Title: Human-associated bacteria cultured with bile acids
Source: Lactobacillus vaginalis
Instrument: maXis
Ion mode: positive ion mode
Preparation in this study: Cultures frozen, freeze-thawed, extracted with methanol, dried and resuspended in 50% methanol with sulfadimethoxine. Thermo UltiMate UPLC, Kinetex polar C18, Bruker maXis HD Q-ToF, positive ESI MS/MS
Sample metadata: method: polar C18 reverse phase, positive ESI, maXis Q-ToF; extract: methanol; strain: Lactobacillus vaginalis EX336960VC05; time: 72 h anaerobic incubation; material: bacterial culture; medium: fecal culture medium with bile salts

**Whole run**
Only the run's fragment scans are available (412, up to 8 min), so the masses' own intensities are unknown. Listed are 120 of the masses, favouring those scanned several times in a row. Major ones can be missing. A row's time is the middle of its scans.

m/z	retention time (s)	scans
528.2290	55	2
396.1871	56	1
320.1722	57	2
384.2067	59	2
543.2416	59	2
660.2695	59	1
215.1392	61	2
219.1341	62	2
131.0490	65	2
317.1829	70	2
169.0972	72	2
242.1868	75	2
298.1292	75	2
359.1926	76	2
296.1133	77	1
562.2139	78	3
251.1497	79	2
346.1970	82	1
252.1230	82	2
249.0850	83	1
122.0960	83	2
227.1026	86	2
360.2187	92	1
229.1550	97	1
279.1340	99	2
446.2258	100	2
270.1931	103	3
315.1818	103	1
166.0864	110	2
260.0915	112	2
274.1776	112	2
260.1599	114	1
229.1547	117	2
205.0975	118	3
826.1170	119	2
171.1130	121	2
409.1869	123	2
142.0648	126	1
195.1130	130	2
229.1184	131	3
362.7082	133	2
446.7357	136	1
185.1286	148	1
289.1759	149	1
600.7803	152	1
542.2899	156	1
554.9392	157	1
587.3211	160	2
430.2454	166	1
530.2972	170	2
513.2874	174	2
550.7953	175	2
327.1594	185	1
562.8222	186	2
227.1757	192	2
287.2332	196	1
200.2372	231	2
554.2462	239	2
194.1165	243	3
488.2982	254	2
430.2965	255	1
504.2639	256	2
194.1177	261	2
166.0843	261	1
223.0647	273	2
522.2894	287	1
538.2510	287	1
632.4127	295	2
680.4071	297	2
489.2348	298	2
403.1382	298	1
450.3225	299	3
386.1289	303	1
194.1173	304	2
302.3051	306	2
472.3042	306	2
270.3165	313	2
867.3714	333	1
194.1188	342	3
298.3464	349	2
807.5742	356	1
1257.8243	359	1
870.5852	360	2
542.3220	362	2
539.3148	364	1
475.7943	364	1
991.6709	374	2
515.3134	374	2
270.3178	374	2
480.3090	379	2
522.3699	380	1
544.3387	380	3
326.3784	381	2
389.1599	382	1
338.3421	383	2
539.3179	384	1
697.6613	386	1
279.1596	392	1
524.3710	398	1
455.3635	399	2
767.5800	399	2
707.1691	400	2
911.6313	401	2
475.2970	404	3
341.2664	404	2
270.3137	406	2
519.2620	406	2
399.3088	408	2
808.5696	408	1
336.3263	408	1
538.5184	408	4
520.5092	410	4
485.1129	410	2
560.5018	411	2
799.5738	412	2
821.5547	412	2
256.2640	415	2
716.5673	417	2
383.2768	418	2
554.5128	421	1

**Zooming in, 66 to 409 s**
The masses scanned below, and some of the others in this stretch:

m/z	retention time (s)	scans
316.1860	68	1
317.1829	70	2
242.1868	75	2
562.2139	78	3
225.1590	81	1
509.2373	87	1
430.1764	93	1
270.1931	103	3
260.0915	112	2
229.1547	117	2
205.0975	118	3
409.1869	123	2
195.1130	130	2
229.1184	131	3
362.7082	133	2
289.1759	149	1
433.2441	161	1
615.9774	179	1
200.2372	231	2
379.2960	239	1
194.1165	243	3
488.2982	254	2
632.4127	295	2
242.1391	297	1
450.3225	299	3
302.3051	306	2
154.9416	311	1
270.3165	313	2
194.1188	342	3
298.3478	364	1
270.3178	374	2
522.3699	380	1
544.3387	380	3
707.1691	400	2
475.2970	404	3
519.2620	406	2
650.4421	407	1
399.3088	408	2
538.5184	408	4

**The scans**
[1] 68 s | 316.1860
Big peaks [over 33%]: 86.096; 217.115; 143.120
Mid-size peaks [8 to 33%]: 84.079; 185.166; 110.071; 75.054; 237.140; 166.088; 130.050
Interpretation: Best ion formula, uncertain: C14H26N3O5+. A better scan would help confirm this.

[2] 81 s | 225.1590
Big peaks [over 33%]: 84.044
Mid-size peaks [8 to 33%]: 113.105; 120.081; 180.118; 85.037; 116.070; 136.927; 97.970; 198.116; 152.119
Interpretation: Best ion formula, uncertain: C12H21N2O2+. A better scan would help confirm this. Much of the strong signal is not assigned to this ion.

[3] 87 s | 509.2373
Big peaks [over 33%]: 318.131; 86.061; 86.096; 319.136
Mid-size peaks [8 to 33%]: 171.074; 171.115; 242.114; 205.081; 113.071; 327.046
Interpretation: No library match. No formula scored well. Fragments with one fitting formula: 113.071 C5H9N2O+, 86.096 C5H12N+. Possible markers: 86.096 (leucine or isoleucine immonium).

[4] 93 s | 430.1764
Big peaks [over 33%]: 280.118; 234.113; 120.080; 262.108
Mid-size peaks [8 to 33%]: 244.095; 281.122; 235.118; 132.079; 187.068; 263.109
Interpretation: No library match. No formula scored well. Fragments with one fitting formula: 120.080 C8H10N+. Possible markers: 120.080 (phenylalanine immonium).

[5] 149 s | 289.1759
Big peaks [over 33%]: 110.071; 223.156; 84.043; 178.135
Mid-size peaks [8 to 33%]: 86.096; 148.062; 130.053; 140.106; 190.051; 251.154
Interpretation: Ion formula C13H25N2O5+; adduct and structure open. A better scan would help confirm this.

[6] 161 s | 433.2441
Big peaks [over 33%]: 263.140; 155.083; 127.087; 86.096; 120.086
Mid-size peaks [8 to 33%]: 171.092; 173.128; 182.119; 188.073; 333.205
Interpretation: Best ion formula, uncertain: C22H33N4O5+. The call may need more than this one scan.

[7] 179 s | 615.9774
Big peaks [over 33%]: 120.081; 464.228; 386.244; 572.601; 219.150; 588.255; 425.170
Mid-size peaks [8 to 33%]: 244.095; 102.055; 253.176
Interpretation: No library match. No formula scored well. Fragments with one fitting formula: 120.081 C8H10N+, 102.055 C4H8NO2+. Possible markers: 120.081 (phenylalanine immonium).

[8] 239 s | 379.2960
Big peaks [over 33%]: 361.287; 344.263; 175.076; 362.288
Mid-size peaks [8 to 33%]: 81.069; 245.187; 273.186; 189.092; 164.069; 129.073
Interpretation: Best ion formula, uncertain: C22H39N2O3+. A better scan would help confirm this.

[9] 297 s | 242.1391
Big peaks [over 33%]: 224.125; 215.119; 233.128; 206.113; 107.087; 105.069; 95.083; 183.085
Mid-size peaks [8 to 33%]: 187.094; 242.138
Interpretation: Best ion formula, uncertain: C12H20NO4+. Much of the strong signal is not assigned to this ion.

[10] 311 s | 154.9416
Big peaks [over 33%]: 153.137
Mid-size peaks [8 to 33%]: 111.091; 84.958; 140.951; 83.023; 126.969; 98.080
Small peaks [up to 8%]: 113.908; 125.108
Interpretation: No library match. No formula scored well.

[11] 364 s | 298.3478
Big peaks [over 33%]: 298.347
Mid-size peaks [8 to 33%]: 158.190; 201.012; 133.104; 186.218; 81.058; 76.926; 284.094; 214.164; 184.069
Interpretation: Best ion formula, uncertain: C20H44N+.

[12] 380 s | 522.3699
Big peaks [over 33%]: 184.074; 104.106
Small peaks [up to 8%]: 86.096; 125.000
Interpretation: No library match. No formula scored well. Fragments with one fitting formula: 104.106 C5H14NO+, 86.096 C5H12N+. Possible markers: 104.106 (choline).

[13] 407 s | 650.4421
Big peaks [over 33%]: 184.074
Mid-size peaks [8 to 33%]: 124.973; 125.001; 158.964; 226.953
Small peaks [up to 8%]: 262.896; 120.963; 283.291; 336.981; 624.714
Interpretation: Tentatively the lipid PC 25:1;O (C33H64NO9P, [M+H]+).

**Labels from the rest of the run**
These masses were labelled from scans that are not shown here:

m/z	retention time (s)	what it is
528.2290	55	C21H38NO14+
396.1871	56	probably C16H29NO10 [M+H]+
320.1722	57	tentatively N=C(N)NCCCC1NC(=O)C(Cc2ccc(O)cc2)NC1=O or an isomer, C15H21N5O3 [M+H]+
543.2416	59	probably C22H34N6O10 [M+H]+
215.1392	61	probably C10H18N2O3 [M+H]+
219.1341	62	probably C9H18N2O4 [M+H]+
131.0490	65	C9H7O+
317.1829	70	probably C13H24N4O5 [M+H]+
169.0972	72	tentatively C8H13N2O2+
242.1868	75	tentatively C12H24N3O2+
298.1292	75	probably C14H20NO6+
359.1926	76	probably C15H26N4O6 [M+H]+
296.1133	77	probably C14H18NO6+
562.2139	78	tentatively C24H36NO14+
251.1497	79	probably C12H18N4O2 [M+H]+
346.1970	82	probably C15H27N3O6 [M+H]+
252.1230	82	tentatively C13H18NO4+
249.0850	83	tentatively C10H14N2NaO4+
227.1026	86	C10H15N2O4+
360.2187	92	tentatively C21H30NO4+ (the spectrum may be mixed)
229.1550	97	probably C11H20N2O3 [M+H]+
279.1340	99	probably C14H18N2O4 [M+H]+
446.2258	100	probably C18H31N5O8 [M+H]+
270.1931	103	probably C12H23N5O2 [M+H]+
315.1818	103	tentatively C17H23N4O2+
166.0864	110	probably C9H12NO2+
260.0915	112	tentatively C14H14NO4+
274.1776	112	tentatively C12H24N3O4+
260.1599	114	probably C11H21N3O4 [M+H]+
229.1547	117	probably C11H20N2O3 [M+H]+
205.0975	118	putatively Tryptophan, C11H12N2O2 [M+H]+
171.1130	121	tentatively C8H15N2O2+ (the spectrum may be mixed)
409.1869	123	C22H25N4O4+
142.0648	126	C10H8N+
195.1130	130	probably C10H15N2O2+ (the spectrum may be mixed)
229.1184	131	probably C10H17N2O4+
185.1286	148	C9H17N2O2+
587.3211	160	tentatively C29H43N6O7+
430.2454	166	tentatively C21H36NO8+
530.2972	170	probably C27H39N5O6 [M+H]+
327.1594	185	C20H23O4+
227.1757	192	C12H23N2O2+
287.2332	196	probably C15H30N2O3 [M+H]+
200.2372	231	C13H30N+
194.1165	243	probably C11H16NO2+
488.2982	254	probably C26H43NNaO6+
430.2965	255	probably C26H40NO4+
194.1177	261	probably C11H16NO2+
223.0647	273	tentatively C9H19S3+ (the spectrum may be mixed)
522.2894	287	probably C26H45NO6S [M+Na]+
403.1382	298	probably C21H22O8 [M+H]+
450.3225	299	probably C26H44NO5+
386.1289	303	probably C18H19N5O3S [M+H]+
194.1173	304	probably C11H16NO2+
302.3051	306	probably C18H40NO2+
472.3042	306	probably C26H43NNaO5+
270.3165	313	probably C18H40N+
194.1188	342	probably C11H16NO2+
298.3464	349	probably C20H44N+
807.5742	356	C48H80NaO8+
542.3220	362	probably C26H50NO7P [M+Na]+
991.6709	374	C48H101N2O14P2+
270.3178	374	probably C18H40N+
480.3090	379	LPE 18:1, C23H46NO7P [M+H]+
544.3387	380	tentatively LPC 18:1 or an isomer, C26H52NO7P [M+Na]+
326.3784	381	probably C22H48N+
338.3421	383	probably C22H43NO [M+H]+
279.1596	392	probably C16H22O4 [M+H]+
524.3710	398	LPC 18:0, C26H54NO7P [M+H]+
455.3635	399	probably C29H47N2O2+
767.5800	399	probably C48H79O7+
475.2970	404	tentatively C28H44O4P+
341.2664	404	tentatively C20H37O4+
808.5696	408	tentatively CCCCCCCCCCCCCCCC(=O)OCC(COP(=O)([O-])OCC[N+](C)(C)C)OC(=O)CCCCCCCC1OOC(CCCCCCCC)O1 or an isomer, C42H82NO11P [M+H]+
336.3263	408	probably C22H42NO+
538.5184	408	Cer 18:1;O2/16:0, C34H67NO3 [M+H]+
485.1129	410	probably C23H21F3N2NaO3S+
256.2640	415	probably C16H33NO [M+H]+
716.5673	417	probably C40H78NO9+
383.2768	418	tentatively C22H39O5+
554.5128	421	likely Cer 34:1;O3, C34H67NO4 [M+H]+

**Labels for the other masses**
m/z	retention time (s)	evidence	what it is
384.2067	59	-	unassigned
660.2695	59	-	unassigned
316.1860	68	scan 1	tentatively C14H26N3O5+
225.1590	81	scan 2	tentatively C12H21N2O2+ (the spectrum may be mixed)
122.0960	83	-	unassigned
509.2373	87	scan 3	unassigned
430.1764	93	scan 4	unassigned
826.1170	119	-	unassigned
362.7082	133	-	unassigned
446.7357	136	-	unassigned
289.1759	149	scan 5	probably C13H25N2O5+
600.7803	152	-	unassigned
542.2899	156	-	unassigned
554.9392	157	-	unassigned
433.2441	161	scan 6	tentatively C22H33N4O5+
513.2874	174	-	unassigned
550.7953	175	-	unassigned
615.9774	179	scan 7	unassigned
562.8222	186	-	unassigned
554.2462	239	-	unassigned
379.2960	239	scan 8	tentatively C22H39N2O3+
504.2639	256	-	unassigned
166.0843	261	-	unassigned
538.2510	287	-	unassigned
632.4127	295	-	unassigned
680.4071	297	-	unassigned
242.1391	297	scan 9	tentatively C12H20NO4+ (the spectrum may be mixed)
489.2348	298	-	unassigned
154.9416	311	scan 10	unassigned
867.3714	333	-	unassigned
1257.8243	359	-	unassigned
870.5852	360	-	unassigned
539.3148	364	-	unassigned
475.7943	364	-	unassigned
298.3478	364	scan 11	tentatively C20H44N+
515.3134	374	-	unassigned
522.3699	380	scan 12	unassigned
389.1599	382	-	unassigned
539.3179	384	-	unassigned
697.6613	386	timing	probably [2M+Na]+ of the molecule that gives 338.3421 (C22H43NO)
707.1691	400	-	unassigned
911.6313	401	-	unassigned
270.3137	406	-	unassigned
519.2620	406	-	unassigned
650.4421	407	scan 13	tentatively PC 25:1;O, C33H64NO9P [M+H]+
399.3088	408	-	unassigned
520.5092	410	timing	probably [M+H-H2O]+ of the molecule that gives 538.5184 (Cer 18:1;O2/16:0)
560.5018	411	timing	probably [M+Na]+ of the molecule that gives 538.5184 (Cer 18:1;O2/16:0)
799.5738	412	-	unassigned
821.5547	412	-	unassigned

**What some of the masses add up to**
- At 383 s, 2 masses probably come from one molecule, C22H43NO: 338.3421 [M+H]+ and 697.6613 [2M+Na]+.
- At 408 s, 3 masses probably come from one molecule, Cer 18:1;O2/16:0 (C34H67NO3): 538.5184 [M+H]+, 560.5018 [M+Na]+ and 520.5092 [M+H-H2O]+.